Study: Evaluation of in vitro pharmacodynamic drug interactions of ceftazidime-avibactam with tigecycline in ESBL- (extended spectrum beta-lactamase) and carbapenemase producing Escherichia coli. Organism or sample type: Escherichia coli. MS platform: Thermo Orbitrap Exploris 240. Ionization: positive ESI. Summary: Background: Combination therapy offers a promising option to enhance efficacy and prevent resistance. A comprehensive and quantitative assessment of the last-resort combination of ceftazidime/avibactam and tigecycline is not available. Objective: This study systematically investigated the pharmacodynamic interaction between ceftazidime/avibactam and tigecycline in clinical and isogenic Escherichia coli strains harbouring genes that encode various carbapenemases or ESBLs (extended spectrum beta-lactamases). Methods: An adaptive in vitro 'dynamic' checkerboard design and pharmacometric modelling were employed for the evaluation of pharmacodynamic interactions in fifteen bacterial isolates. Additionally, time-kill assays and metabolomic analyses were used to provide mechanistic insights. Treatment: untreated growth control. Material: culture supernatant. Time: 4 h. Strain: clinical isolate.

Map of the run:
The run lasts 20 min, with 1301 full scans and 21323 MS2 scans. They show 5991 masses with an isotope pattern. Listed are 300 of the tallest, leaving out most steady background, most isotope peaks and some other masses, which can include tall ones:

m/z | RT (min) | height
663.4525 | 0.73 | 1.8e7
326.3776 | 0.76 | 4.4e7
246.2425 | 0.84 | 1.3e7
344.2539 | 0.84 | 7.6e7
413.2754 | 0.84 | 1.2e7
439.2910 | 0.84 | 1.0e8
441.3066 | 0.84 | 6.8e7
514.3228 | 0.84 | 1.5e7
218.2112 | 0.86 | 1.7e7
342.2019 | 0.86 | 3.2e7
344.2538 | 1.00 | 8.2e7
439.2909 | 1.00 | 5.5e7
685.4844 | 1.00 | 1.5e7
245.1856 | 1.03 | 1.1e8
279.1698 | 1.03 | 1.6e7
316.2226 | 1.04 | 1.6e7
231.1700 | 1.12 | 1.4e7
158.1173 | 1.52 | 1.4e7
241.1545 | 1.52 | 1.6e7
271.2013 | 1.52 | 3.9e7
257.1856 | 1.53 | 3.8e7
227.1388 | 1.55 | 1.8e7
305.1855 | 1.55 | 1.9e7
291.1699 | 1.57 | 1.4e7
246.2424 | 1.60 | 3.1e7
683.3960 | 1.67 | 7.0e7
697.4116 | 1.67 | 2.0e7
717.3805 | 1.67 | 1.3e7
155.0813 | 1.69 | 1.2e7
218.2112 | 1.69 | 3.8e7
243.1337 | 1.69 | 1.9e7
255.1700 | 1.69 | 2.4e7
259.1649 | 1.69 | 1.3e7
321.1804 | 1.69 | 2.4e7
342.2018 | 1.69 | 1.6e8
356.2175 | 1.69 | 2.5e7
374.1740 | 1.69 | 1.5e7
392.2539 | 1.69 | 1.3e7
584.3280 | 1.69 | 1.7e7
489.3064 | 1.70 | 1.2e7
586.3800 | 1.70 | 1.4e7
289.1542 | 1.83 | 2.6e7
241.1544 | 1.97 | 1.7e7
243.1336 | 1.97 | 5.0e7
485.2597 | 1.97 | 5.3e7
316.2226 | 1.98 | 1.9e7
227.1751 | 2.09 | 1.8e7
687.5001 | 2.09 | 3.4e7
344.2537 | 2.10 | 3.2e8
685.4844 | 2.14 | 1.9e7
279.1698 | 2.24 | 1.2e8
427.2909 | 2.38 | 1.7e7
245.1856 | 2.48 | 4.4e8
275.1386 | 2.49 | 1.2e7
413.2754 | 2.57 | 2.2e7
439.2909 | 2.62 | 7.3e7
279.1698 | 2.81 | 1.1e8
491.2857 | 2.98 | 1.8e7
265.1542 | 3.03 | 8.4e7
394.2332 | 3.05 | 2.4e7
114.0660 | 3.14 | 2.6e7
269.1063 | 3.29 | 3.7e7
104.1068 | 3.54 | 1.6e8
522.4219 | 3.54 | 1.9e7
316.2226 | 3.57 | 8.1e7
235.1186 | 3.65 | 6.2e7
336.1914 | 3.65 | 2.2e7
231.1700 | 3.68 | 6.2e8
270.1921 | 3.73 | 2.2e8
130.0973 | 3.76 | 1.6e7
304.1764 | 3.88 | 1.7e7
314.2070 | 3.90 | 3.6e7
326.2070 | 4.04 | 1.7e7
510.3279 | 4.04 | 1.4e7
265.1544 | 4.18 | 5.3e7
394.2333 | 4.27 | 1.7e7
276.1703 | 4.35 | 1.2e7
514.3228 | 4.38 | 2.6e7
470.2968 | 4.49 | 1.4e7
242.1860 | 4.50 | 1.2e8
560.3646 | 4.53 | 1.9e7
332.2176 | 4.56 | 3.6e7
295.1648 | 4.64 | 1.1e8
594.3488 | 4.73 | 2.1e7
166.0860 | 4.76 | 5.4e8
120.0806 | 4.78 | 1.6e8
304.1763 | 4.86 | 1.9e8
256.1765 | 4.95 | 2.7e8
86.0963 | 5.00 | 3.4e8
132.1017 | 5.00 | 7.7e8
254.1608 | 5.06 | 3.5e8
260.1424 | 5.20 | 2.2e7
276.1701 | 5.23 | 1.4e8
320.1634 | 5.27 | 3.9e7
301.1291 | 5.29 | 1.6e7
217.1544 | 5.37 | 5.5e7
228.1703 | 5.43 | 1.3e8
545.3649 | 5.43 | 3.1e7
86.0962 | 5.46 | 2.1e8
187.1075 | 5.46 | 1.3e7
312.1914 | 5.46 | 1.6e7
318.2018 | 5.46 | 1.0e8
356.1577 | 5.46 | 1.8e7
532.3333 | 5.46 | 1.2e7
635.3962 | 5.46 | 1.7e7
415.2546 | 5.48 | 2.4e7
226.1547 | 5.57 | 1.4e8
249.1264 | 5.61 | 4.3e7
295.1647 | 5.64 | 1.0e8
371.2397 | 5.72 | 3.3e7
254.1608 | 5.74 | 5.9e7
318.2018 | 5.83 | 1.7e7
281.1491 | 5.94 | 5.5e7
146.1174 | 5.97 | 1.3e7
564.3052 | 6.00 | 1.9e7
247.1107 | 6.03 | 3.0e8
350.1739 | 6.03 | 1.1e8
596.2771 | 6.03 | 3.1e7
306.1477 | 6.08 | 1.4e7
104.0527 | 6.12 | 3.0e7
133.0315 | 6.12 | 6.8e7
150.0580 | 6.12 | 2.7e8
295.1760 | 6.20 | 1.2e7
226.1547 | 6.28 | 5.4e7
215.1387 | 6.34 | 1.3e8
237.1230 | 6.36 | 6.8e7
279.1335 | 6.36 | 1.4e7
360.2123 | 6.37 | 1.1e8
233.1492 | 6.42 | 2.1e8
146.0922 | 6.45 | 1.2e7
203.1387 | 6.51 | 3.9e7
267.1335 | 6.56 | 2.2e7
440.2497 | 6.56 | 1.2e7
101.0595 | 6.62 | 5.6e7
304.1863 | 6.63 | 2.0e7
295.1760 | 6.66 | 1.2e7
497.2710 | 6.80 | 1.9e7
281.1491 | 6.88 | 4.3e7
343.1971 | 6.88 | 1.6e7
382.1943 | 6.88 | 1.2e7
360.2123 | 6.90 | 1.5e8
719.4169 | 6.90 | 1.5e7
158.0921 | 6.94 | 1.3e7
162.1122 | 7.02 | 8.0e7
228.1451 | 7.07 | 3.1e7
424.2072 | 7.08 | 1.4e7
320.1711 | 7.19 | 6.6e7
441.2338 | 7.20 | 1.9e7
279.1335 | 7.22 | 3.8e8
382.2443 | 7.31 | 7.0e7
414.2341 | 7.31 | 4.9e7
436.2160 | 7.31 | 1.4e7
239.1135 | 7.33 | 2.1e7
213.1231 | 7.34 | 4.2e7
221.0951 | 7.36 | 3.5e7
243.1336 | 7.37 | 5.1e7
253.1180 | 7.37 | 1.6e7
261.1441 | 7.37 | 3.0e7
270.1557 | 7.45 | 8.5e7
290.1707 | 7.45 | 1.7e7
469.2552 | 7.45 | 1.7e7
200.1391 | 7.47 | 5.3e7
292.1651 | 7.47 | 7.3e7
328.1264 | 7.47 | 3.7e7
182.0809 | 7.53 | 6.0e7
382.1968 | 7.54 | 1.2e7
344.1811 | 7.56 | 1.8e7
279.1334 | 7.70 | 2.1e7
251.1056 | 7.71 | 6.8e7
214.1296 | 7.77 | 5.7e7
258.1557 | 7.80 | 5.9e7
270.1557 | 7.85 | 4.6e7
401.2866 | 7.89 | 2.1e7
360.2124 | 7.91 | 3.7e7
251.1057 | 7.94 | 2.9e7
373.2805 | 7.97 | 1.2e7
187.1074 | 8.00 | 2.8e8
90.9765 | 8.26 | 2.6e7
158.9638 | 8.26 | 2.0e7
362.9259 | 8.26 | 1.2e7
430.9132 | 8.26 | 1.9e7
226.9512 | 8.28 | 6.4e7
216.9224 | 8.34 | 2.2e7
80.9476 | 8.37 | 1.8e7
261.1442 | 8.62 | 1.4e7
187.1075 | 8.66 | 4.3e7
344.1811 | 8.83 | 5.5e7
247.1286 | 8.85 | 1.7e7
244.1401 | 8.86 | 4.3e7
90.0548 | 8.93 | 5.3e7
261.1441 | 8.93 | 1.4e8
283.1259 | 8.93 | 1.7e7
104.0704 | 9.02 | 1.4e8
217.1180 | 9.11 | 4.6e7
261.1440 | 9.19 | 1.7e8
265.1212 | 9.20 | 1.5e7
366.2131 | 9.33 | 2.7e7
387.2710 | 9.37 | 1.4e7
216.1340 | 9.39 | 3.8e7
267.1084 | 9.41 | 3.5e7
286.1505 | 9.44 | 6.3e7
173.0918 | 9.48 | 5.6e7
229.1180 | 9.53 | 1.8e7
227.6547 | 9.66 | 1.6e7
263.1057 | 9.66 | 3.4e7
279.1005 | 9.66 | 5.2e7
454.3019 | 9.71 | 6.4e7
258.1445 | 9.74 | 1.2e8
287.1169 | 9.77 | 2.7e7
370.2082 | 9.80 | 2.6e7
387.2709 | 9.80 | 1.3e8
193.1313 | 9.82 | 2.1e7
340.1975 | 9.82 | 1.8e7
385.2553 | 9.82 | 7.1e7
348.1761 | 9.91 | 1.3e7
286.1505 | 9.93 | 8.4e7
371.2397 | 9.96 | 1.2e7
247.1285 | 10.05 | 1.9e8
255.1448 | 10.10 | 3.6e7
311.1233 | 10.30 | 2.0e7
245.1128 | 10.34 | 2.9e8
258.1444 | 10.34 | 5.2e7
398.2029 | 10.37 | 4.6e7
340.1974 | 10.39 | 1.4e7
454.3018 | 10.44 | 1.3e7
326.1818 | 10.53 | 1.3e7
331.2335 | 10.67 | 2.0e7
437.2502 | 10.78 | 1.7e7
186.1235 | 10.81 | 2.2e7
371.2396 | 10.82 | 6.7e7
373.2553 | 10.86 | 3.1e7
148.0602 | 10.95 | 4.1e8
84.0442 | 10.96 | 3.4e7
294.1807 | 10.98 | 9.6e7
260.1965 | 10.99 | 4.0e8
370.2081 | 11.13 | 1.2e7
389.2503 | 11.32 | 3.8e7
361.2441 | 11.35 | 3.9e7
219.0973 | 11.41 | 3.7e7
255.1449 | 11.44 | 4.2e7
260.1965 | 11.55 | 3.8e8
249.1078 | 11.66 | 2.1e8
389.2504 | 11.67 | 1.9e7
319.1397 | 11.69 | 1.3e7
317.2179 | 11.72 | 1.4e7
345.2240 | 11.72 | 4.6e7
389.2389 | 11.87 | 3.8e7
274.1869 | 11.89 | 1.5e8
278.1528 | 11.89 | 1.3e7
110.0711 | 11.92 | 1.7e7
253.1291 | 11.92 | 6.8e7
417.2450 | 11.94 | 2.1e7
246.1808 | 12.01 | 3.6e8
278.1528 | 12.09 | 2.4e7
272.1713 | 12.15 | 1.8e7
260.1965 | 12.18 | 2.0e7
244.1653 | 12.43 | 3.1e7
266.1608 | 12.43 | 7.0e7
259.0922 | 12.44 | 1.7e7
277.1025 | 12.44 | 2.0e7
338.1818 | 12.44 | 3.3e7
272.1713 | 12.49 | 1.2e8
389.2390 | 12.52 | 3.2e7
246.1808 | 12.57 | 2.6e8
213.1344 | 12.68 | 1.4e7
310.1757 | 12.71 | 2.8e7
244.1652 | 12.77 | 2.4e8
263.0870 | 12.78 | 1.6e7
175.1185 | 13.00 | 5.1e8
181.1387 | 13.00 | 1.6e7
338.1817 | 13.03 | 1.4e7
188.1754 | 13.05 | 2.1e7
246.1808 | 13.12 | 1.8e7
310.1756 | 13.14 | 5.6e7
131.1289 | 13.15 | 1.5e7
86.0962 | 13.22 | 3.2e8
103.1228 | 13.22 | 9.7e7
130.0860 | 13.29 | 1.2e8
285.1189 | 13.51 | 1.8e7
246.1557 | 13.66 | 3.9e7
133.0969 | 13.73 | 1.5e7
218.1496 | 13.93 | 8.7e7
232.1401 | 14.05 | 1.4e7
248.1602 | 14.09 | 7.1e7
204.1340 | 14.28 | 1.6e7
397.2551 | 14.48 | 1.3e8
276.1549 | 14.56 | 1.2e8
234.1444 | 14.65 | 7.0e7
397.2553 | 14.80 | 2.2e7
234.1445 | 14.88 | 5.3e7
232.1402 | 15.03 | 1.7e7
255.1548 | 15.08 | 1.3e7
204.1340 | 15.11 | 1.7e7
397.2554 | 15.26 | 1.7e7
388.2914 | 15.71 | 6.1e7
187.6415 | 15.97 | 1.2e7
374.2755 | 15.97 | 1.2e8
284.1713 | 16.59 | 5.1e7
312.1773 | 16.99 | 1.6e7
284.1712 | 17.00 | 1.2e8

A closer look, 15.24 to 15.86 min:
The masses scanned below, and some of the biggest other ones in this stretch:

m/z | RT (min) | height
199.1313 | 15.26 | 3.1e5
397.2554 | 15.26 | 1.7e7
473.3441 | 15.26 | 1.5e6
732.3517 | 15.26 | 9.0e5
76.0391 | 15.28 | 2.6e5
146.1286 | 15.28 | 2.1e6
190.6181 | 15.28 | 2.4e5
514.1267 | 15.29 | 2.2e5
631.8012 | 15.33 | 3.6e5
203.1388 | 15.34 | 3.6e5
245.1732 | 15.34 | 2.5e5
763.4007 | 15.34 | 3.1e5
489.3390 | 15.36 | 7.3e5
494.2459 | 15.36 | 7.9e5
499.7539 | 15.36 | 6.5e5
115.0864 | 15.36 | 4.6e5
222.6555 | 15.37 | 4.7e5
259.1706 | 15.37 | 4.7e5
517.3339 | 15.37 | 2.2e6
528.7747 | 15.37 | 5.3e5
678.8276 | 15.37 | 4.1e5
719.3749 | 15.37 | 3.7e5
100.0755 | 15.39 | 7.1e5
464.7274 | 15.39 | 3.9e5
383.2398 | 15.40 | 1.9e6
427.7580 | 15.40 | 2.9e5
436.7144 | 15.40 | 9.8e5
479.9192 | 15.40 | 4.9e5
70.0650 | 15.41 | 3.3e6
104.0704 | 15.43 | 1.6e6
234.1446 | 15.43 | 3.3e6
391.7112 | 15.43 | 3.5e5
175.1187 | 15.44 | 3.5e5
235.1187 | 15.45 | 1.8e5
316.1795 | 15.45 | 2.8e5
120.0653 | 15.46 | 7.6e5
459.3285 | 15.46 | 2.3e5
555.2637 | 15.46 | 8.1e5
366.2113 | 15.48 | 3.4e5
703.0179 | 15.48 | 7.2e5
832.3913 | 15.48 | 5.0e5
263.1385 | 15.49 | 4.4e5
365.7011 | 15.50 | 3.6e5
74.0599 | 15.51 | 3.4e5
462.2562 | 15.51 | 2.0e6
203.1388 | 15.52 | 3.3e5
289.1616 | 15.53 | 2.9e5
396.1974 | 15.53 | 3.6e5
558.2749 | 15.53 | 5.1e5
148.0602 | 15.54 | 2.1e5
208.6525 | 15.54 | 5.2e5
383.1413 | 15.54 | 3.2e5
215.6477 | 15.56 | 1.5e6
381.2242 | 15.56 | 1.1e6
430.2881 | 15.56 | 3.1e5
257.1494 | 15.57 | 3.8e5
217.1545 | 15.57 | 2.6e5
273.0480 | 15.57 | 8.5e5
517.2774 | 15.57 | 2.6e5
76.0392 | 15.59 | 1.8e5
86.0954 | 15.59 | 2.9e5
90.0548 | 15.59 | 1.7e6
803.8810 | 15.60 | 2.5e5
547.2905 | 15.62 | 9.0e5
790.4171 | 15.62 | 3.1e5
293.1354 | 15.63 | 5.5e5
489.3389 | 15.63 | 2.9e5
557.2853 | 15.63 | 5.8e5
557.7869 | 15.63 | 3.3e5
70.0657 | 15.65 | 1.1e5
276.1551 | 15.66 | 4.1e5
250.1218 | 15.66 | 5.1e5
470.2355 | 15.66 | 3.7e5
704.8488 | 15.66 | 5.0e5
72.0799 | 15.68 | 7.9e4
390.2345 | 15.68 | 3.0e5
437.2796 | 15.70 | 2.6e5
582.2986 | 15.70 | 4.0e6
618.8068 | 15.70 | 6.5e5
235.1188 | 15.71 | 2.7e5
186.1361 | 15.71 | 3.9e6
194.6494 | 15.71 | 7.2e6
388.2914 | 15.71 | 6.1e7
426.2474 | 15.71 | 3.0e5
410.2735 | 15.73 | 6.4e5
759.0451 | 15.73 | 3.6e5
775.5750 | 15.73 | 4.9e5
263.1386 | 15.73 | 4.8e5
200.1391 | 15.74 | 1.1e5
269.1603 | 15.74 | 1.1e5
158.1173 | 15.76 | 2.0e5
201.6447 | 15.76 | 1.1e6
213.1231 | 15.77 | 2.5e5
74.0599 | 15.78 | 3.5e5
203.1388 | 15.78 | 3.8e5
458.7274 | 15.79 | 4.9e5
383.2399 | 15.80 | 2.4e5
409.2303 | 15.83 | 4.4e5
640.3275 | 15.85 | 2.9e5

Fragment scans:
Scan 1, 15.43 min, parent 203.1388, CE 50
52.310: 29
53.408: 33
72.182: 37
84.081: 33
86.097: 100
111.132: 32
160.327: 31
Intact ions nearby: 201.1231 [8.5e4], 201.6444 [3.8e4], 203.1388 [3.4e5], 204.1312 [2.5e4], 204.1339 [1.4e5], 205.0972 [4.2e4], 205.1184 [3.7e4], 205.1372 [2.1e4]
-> Ion C9H19N2O3+, likely [M+H]+ of C9H18N2O3; structure open. Much of the strong signal is not assigned to this ion.

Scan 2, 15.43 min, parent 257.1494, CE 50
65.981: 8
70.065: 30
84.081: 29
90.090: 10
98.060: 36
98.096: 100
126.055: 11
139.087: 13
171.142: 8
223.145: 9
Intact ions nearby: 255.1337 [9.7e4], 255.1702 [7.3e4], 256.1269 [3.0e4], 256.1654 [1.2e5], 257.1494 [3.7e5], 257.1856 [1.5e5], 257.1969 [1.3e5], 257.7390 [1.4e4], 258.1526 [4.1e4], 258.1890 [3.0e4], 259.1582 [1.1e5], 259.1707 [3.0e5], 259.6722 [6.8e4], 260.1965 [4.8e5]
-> Ion C12H21N2O4+, likely [M+H]+ of C12H20N2O4; structure open.
Structure candidates for C12H20N2O4 [M+H]+, most likely first: CCC(C)C(NC(=O)CN1CCCC1=O)C(=O)O 0.10; CC(C)CC(NC(=O)C1CCCN1C=O)C(=O)O (in silico) 0.06; CCC(C)C(NC(=O)C1CCCN1C=O)C(=O)O (in silico) 0.05; CC(C)CC(NC(=O)CN1CCCC1=O)C(=O)O 0.03; none of these 0.76
Peak formulas, by exact mass: 70.065: C4H8N+; 84.081: C5H10N+; 98.060: C5H8NO+; 98.096: C6H12N+; 126.055: C6H8NO2+; 139.087: C7H11N2O+

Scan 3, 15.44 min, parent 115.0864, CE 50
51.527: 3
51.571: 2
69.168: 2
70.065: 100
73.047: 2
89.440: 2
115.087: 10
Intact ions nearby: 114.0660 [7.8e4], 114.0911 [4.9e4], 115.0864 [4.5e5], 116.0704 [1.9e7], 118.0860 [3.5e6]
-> Ion C5H11N2O+, likely [M+H]+ of C5H10N2O; structure open. Likely class: Carboxylic acids and derivatives. A better scan would help confirm this.
Structure candidates for C5H10N2O [M+H]+, most likely first: prolinamide, NC(=O)C1CCCN1 0.29; none of these 0.71
Peak formulas, by exact mass: 70.065: C4H8N+; 115.087: C5H11N2O+ precursor

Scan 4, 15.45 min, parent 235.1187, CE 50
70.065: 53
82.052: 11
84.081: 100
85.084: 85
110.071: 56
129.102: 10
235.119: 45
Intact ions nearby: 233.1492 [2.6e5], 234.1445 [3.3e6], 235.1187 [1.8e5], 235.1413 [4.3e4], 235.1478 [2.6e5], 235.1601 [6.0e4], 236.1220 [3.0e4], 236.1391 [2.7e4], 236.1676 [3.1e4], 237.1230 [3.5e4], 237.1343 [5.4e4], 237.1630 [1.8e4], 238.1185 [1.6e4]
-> [M+H]+ of C11H14N4O2, probably Cyclo(his-pro), O=C1C(Cc2cnc[nH]2)N=C(O)C2CCCN12. The spectrum may be mixed.
Structure candidates for C11H14N4O2 [M+H]+, most likely first: Cyclo(his-pro), O=C1C(Cc2cnc[nH]2)N=C(O)C2CCCN12 0.88; none of these 0.12
Peak formulas, by exact mass: 70.065: C4H8N+ pyrrolinium (proline/pyrrolidine immonium); 84.081: C5H10N+; 110.071: C5H8N3+ histidine immonium; 235.119: C11H15N4O2+ precursor

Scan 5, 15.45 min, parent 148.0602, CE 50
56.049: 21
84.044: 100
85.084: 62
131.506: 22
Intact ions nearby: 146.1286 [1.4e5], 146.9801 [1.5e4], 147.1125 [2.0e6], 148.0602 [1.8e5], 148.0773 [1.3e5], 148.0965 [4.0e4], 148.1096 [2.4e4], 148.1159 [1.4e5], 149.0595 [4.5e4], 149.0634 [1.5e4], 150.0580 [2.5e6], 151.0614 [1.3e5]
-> Composition C5H10NO4+; not identified further. May be an in-source fragment. The spectrum may be mixed.
Peak formulas, by exact mass: 56.049: C3H6N+; 84.044: C4H6NO+

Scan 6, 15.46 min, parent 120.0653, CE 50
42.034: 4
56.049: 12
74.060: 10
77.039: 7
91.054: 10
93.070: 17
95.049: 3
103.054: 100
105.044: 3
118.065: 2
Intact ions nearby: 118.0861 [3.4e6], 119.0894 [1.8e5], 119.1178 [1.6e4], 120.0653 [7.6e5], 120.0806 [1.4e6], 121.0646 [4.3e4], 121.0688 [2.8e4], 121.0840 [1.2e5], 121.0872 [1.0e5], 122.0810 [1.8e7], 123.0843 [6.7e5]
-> Composition C4H10NO3+; not identified further. The spectrum may be mixed.

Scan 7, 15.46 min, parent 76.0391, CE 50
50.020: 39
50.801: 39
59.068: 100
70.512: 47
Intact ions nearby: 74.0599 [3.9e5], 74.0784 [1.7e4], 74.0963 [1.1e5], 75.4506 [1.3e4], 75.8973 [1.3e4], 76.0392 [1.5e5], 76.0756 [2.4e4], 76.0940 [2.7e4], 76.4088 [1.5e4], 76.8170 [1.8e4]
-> Composition C2H6NO2+; not identified further. A better scan would help confirm this. Much of the strong signal is not assigned to this ion.

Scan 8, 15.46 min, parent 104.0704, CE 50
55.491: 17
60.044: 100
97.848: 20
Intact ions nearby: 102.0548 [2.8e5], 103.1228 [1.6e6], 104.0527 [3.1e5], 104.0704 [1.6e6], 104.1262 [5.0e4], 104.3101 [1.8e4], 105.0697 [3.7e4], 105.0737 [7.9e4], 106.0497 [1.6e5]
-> Ion C4H10NO2+, likely [M+H]+ of C4H9NO2; structure open. A better scan would help confirm this.
Structure candidates for C4H6O2 [M+NH4]+, most likely first: CC(=O)C(C)=O 0.13; none of these 0.87
Peak formulas, by exact mass: 60.044: C2H6NO+

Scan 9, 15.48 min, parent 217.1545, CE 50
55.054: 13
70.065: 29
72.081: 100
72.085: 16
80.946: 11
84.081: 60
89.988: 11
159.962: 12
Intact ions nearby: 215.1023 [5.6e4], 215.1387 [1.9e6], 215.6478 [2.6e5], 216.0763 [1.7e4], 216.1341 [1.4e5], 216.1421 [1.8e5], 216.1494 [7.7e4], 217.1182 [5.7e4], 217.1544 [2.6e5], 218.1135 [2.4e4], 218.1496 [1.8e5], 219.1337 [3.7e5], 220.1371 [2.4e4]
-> Ion C10H21N2O3+, likely [M+H]+ of C10H20N2O3; structure open.
Structure candidates for C10H20N2O3 [M+H]+, most likely first: Valylvaline, CC(C)C(N)C(=O)NC(C(=O)O)C(C)C 0.12; none of these 0.88
Peak formulas, by exact mass: 55.054: C4H7+; 70.065: C4H8N+; 72.081: C4H10N+; 84.081: C5H10N+

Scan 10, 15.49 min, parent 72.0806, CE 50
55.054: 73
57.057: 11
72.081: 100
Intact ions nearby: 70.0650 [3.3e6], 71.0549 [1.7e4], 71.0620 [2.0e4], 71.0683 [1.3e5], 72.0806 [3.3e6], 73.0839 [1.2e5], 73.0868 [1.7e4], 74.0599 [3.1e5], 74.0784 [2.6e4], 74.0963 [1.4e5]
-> Composition C4H10N+; not identified further.
Peak formulas, by exact mass: 55.054: C4H7+; 72.081: C4H10N+ precursor

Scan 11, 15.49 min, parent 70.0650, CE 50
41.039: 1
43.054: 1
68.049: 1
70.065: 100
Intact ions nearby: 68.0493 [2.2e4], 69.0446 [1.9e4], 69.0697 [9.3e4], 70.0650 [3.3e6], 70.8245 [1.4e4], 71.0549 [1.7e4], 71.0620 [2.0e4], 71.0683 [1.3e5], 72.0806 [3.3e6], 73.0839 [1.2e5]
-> Composition C4H8N+; not identified further. May be an in-source fragment.
Peak formulas, by exact mass: 41.039: C3H5+; 43.054: C3H7+; 70.065: C4H8N+ precursor

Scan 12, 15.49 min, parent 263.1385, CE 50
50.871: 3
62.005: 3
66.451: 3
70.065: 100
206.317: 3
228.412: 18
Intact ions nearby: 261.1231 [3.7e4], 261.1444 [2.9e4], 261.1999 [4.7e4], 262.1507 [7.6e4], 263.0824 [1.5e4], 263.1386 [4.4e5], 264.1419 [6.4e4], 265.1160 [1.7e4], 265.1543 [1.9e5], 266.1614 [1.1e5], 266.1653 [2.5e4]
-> Ion C14H19N2O3+, likely [M+H]+ of C14H18N2O3; structure open. A better scan would help confirm this.
Structure candidates for C14H18N2O3 [M+H]+, most likely first: Prolylyphenylalanine, O=C(O)C(Cc1ccccc1)NC(=O)C1CCCN1 0.29; none of these 0.71
Peak formulas, by exact mass: 70.065: C4H8N+

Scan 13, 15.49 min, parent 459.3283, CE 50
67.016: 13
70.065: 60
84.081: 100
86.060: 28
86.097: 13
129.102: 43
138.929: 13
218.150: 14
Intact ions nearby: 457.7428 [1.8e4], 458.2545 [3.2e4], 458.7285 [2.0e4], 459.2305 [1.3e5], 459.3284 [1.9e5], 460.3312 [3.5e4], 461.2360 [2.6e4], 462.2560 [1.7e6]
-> Tentative composition C21H43N6O5+.
Peak formulas, by exact mass: 70.065: C4H8N+; 84.081: C5H10N+; 86.060: C4H8NO+; 86.097: C5H12N+; 129.102: C6H13N2O+; 218.150: C9H20N3O3+

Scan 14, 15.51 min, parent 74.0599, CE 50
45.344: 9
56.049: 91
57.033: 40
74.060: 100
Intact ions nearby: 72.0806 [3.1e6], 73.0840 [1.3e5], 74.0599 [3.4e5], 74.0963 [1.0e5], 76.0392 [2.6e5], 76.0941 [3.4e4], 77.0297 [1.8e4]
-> Ion C3H8NO+, likely [M+H]+ of C3H7NO; structure open.
Structure candidates for C3H7NO [M+H]+, most likely first: Aminoacetone, CC(=O)CN 0.39; Propanamide, CCC(N)=O 0.09; 2-aminoprop-2-en-1-ol, C=C(N)CO 0.03; none of these 0.49
Peak formulas, by exact mass: 56.049: C3H6N+; 57.033: C3H5O+; 74.060: C3H8NO+ precursor

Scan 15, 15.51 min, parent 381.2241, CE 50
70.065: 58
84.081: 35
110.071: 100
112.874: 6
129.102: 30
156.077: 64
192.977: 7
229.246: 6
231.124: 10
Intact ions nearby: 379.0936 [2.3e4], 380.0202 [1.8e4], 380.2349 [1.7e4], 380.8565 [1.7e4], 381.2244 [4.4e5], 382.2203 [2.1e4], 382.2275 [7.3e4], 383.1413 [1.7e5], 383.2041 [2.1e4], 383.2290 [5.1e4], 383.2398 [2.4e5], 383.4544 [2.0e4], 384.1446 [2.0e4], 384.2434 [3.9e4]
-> Tentatively NCCCCC(NC(=O)C1CCCN1)C(=O)NC(Cc1cnc[nH]1)C(=O)O or a related isomer (C17H28N6O4, [M+H]+).
Peak formulas, by exact mass: 70.065: C4H8N+; 84.081: C5H10N+; 110.071: C5H8N3+; 129.102: C6H13N2O+; 156.077: C6H10N3O2+; 231.124: C12H15N4O+

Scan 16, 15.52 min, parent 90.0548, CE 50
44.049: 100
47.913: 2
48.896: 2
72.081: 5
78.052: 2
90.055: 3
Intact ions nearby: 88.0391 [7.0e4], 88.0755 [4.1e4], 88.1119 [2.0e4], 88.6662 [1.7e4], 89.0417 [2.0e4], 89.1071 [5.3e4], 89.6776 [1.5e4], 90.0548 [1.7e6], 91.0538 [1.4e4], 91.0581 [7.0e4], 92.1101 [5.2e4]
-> Tentatively Sarcosine, CNCC(=O)O or a related isomer (C3H7NO2, [M+H]+).
Structure candidates for C3H7NO2 [M+H]+, most likely first: Sarcosine, CNCC(=O)O 0.37; none of these 0.63
Peak formulas, by exact mass: 44.049: C2H6N+; 90.055: C3H8NO2+ precursor

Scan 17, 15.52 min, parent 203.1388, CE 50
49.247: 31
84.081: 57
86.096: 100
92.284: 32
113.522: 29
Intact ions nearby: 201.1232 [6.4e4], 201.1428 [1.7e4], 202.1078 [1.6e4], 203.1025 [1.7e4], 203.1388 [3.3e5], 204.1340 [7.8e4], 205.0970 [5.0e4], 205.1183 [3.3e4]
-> Composition C9H19N2O3+; not identified further. A better scan would help confirm this.
Structure candidates for C9H18N2O3 [M+H]+, most likely first: Leu-ala, CC(C)CC(N)C(=O)NC(C)C(=O)O 0.11; Ala-Ile, CCC(C)C(NC(=O)C(C)N)C(=O)O 0.03; none of these 0.86
Peak formulas, by exact mass: 84.081: C5H10N+; 86.096: C5H12N+

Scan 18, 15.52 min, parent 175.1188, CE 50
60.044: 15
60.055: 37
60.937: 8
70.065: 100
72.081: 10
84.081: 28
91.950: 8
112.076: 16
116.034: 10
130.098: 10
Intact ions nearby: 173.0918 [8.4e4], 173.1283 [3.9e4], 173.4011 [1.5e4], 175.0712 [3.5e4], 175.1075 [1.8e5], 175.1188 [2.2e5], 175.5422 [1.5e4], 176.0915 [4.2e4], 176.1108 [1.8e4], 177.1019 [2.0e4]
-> [M+H]+ of C6H14N4O2, probably Arginine, NC(N)=NCCCC(N)C(=O)O. Likely class: Carboxylic acids and derivatives. The spectrum may be mixed.
Structure candidates for C6H14N4O2 [M+H]+, most likely first: Arginine, NC(N)=NCCCC(N)C(=O)O 0.72; none of these 0.28
Peak formulas, by exact mass: 60.044: C2H6NO+; 70.065: C4H8N+; 72.081: C4H10N+; 84.081: C5H10N+; 130.098: C5H12N3O+

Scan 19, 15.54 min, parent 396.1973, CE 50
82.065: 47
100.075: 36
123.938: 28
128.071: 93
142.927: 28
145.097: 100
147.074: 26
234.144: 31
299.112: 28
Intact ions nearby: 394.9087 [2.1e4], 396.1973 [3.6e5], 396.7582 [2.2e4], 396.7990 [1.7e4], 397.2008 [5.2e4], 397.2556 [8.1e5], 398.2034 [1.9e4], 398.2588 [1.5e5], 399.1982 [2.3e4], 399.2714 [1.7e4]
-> Ion C15H30N3O9+, likely [M+H]+ of C15H29N3O9; structure open.
Peak formulas, by exact mass: 82.065: C5H8N+; 100.075: C5H10NO+; 128.071: C6H10NO2+; 145.097: C6H13N2O2+; 234.144: C9H20N3O4+; 299.112: C14H19O7+

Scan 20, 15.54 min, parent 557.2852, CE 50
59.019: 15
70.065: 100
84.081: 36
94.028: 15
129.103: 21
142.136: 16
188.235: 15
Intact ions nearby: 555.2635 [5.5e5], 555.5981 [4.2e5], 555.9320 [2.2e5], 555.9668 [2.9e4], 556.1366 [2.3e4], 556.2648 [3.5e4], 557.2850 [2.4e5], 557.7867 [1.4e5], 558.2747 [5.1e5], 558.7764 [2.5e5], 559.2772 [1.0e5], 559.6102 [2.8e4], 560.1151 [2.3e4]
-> Low-mass fragments fit 94.028 C5H4NO+, 84.081 C5H10N+, 70.065 C4H8N+. Often a marker: 84.081 (lysine or pipecolate immonium), 70.065 (proline immonium); isomers are possible. Ranked ion formulas (unconfirmed): C30H41N2O8+, score 0.17. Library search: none.

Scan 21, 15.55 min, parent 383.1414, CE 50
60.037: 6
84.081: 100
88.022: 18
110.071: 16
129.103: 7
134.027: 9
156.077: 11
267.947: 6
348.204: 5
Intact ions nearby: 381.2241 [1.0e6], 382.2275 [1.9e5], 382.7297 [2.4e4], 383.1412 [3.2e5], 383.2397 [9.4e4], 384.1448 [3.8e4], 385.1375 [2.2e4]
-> Low-mass fragments fit 156.077 C6H10N3O2+, 129.103 C6H13N2O+, 110.071 C5H8N3+, 84.081 C5H10N+. Often a marker: 110.071 (histidine immonium), 84.081 (lysine or pipecolate immonium); isomers are possible. No formula scored well. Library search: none.

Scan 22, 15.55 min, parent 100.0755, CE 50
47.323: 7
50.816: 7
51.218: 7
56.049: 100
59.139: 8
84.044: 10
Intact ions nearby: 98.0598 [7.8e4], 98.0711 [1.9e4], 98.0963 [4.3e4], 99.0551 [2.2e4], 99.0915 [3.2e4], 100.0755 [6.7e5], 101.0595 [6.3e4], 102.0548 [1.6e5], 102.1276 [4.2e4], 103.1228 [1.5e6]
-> Composition C5H10NO+; not identified further.
Peak formulas, by exact mass: 56.049: C3H6N+; 84.044: C4H6NO+

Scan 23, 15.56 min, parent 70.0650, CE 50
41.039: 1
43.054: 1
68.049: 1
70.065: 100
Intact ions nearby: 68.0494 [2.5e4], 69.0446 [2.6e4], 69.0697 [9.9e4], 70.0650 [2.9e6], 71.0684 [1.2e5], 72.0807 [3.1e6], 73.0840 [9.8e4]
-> Composition C4H8N+; not identified further. May be an in-source fragment.
Peak formulas, by exact mass: 41.039: C3H5+; 43.054: C3H7+; 70.065: C4H8N+ precursor

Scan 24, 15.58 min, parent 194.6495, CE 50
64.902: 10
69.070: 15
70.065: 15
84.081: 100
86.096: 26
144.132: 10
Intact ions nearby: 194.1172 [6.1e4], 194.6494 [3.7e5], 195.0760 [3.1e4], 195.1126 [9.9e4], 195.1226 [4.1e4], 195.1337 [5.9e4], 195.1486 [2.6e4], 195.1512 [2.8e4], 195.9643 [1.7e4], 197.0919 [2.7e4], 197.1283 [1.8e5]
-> Reads as multiply charged ion. This ion alone may not settle the call.

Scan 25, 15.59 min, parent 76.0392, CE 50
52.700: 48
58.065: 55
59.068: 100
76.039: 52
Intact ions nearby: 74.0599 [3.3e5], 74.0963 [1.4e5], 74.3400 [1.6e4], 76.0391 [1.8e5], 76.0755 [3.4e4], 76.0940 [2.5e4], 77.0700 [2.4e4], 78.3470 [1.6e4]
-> Tentative composition C2H6NO2+. Much of the strong signal is not assigned to this ion.

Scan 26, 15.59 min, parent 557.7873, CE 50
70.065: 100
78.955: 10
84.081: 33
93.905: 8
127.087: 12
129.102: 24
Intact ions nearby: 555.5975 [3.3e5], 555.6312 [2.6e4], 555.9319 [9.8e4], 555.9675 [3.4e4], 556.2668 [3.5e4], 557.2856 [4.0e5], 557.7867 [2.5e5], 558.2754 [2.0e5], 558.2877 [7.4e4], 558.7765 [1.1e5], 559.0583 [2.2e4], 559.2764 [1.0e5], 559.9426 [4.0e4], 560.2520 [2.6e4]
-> Low-mass fragments fit 129.102 C6H13N2O+, 127.087 C6H11N2O+, 84.081 C5H10N+, 70.065 C4H8N+. Often a marker: 84.081 (lysine or pipecolate immonium), 70.065 (proline immonium); isomers are possible. No formula scored well. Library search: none.

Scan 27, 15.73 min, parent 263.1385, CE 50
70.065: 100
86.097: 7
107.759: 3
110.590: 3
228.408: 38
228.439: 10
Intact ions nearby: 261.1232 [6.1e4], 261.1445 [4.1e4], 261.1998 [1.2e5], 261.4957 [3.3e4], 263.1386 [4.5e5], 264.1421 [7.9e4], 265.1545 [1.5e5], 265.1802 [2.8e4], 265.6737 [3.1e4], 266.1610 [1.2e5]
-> Ion C14H19N2O3+, likely [M+H]+ of C14H18N2O3; structure open.
Peak formulas, by exact mass: 70.065: C4H8N+; 86.097: C5H12N+

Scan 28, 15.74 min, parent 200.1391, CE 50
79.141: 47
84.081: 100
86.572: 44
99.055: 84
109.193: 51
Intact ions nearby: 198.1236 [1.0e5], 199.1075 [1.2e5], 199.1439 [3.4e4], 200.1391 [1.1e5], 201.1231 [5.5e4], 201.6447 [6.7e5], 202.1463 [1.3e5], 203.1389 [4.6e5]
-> Composition C9H18N3O2+; not identified further.
Peak formulas, by exact mass: 84.081: C5H10N+; 99.055: C4H7N2O+

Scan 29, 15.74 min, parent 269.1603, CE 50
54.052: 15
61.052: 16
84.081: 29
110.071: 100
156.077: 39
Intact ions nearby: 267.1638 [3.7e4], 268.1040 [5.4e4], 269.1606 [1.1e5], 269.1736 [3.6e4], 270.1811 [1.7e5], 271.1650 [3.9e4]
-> Ion C12H21N4O3+, likely [M+H]+ of C12H20N4O3; structure open.
Peak formulas, by exact mass: 84.081: C5H10N+; 110.071: C5H8N3+; 156.077: C6H10N3O2+

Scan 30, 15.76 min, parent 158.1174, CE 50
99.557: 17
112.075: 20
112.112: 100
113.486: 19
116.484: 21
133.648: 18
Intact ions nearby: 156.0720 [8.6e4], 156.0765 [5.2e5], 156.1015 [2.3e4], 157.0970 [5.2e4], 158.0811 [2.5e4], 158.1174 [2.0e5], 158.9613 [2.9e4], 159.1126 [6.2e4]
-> Composition C8H16NO2+; not identified further. Likely class: Carboxylic acids and derivatives. A better scan would help confirm this.
Peak formulas, by exact mass: 112.075: C6H10NO+; 112.112: C7H14N+

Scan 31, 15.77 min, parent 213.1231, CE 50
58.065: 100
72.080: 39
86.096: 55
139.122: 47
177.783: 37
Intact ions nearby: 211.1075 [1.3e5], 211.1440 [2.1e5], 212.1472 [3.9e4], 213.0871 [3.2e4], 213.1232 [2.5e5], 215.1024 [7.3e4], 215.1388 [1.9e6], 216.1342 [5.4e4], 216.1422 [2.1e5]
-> Tentative composition C10H17N2O3+.
Peak formulas, by exact mass: 58.065: C3H8N+; 72.080: C4H10N+; 86.096: C5H12N+; 139.122: C8H15N2+

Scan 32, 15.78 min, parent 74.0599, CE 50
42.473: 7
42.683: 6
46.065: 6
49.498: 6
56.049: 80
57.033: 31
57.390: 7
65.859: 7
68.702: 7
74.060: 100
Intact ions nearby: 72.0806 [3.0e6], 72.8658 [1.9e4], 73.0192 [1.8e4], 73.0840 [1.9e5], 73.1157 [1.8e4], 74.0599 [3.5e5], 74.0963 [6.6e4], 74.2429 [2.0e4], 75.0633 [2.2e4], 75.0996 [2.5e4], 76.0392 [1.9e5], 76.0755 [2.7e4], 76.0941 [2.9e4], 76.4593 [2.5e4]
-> Ion C3H8NO+, likely [M+H]+ of C3H7NO; structure open.
Structure candidates for C3H7NO [M+H]+, most likely first: Aminoacetone, CC(=O)CN 0.39; Propanamide, CCC(N)=O 0.09; 2-aminoprop-2-en-1-ol, C=C(N)CO 0.03; none of these 0.49
Peak formulas, by exact mass: 46.065: C2H8N+; 56.049: C3H6N+; 57.033: C3H5O+; 74.060: C3H8NO+ precursor

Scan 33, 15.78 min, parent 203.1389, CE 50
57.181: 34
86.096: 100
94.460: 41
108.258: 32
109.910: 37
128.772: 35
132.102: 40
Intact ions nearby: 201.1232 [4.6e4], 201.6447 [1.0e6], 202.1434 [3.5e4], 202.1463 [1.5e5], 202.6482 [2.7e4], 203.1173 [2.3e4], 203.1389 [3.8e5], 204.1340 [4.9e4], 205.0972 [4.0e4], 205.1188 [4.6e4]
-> Ion C9H19N2O3+, likely [M+H]+ of C9H18N2O3; structure open. Much of the strong signal is not assigned to this ion.

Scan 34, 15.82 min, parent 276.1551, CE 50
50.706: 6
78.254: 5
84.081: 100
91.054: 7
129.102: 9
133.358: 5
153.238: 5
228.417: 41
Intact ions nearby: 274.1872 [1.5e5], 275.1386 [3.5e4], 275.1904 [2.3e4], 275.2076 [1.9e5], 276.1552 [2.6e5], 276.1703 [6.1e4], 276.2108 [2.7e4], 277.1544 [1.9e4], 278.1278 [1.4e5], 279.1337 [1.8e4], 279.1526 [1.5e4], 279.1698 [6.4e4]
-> Ion C11H22N3O5+, likely [M+H]+ of C11H21N3O5; structure open.
Structure candidates for C11H21N3O5 [M+H]+, most likely first: lysylglutamic acid, NCCCCC(N)C(=O)NC(CCC(=O)O)C(=O)O 0.15; gamma-Glutamyllysine, NCCCCC(NC(=O)CCC(N)C(=O)O)C(=O)O 0.05; none of these 0.80
Peak formulas, by exact mass: 84.081: C5H10N+; 91.054: C7H7+; 129.102: C6H13N2O+

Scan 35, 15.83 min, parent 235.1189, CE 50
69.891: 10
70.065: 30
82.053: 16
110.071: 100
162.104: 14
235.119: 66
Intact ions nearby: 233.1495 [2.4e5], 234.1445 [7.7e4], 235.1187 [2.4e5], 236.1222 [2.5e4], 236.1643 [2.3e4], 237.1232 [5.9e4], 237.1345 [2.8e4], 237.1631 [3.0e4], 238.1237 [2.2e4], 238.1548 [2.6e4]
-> [M+H]+ of C11H14N4O2, probably Cyclo(his-pro), O=C1C(Cc2cnc[nH]2)N=C(O)C2CCCN12.
Structure candidates for C11H14N4O2 [M+H]+, most likely first: Cyclo(his-pro), O=C1C(Cc2cnc[nH]2)N=C(O)C2CCCN12 0.85; none of these 0.15
Peak formulas, by exact mass: 70.065: C4H8N+ pyrrolinium (proline/pyrrolidine immonium); 110.071: C5H8N3+ histidine immonium; 235.119: C11H15N4O2+ precursor

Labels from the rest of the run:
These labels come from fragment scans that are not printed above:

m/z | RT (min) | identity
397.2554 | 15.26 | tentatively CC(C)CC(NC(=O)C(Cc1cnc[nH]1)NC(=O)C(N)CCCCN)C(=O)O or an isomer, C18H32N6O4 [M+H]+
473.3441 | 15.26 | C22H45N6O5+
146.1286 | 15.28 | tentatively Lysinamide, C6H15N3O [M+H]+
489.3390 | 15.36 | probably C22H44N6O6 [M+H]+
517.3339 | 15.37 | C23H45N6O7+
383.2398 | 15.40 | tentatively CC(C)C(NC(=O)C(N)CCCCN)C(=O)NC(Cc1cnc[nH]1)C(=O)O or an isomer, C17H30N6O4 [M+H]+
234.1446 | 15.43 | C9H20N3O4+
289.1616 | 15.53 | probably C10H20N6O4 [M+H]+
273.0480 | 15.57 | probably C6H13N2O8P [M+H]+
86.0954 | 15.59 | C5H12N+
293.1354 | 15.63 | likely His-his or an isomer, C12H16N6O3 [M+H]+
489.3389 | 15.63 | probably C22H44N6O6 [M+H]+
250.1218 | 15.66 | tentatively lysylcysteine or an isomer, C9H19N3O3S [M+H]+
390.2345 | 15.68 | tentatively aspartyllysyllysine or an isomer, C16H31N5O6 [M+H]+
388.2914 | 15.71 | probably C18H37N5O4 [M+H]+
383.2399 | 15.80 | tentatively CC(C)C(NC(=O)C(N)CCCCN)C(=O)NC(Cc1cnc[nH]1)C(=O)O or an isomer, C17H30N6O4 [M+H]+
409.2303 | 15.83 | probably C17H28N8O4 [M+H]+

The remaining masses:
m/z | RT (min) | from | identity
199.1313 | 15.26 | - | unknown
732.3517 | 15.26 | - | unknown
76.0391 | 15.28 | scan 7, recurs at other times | probably C2H6NO2+ (the spectrum may be mixed) (perhaps background, or a peak's tail)
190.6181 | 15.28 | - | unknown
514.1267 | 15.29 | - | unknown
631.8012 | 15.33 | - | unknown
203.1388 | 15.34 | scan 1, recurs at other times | probably C9H18N2O3 [M+H]+ (the spectrum may be mixed) (perhaps background, or a peak's tail)
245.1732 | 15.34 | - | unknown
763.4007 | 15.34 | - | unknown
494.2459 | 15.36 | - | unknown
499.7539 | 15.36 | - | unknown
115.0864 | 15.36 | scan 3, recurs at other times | probably C5H10N2O [M+H]+ (perhaps background, or a peak's tail)
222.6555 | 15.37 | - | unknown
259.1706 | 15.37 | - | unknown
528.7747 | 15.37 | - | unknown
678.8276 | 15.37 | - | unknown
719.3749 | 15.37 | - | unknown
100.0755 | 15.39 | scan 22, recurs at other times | C5H10NO+ (perhaps background, or a peak's tail)
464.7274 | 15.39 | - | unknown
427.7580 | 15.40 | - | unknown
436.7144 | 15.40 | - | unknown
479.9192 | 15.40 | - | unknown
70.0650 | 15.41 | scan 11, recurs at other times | C4H8N+ (perhaps background, or a peak's tail)
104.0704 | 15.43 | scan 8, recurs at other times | probably C4H9NO2 [M+H]+ (perhaps background, or a peak's tail)
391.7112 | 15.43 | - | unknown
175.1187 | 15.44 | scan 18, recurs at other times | likely Arginine, C6H14N4O2 [M+H]+ (the spectrum may be mixed) (perhaps background, or a peak's tail)
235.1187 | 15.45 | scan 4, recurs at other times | likely Cyclo(his-pro), C11H14N4O2 [M+H]+ (the spectrum may be mixed) (perhaps background, or a peak's tail)
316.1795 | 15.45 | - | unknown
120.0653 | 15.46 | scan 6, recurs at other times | probably C4H10NO3+ (the spectrum may be mixed) (perhaps background, or a peak's tail)
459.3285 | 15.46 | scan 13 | tentatively C21H43N6O5+
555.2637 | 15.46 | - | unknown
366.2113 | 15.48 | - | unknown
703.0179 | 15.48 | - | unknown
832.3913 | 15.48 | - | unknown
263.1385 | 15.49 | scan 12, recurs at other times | probably C14H18N2O3 [M+H]+ (perhaps background, or a peak's tail)
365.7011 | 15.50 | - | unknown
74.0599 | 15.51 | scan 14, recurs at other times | probably C3H7NO [M+H]+ (perhaps background, or a peak's tail)
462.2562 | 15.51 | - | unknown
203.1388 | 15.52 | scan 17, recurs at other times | probably C9H19N2O3+ (perhaps background, or a peak's tail)
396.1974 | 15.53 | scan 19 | probably C15H29N3O9 [M+H]+
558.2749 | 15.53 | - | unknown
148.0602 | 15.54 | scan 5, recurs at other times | C5H10NO4+ (the spectrum may be mixed) (perhaps background, or a peak's tail)
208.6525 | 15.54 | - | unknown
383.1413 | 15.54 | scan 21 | unknown
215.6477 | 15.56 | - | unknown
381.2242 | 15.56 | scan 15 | tentatively NCCCCC(NC(=O)C1CCCN1)C(=O)NC(Cc1cnc[nH]1)C(=O)O or an isomer, C17H28N6O4 [M+H]+
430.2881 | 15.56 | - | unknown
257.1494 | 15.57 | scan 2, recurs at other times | probably C12H20N2O4 [M+H]+ (perhaps background, or a peak's tail)
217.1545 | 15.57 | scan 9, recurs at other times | probably C10H20N2O3 [M+H]+ (perhaps background, or a peak's tail)
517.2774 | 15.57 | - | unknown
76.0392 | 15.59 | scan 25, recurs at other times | tentatively C2H6NO2+ (the spectrum may be mixed) (perhaps background, or a peak's tail)
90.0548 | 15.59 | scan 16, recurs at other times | tentatively Sarcosine or an isomer, C3H7NO2 [M+H]+ (perhaps background, or a peak's tail)
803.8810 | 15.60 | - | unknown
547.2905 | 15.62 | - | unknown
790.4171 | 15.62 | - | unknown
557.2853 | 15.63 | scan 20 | unknown
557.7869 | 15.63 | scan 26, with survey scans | probably an isotope peak of 557.2853
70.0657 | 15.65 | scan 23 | C4H8N+
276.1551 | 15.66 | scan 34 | probably C11H21N3O5 [M+H]+
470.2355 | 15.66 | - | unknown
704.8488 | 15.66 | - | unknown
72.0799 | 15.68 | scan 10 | C4H10N+
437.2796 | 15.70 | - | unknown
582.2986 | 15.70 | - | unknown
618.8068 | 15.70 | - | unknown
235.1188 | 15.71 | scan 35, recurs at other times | likely Cyclo(his-pro), C11H14N4O2 [M+H]+ (perhaps background, or a peak's tail)
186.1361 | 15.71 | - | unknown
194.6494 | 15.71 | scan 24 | probably a multiply charged ion
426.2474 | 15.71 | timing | probably [M+K]+ of the molecule that gives 388.2914 (C18H37N5O4)
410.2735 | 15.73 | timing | probably [M+Na]+ of the molecule that gives 388.2914 (C18H37N5O4)
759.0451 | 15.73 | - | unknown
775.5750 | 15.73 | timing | probably [2M+H]+ of the molecule that gives 388.2914 (C18H37N5O4)
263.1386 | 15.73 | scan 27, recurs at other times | probably C14H18N2O3 [M+H]+ (perhaps background, or a peak's tail)
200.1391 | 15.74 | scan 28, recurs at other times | C9H18N3O2+ (perhaps background, or a peak's tail)
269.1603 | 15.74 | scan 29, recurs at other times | probably C12H20N4O3 [M+H]+ (perhaps background, or a peak's tail)
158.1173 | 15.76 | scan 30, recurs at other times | probably C8H16NO2+ (perhaps background, or a peak's tail)
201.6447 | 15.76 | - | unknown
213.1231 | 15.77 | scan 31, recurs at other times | tentatively C10H17N2O3+ (perhaps background, or a peak's tail)
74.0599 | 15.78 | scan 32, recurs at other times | probably C3H7NO [M+H]+ (perhaps background, or a peak's tail)
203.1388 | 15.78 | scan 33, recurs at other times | probably C9H18N2O3 [M+H]+ (the spectrum may be mixed) (perhaps background, or a peak's tail)
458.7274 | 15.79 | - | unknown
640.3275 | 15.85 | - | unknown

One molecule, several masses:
- At 15.71 min, 4 masses probably come from one molecule, C18H37N5O4: 388.2914 [M+H]+, 410.2735 [M+Na]+, 426.2474 [M+K]+ and 775.5750 [2M+H]+.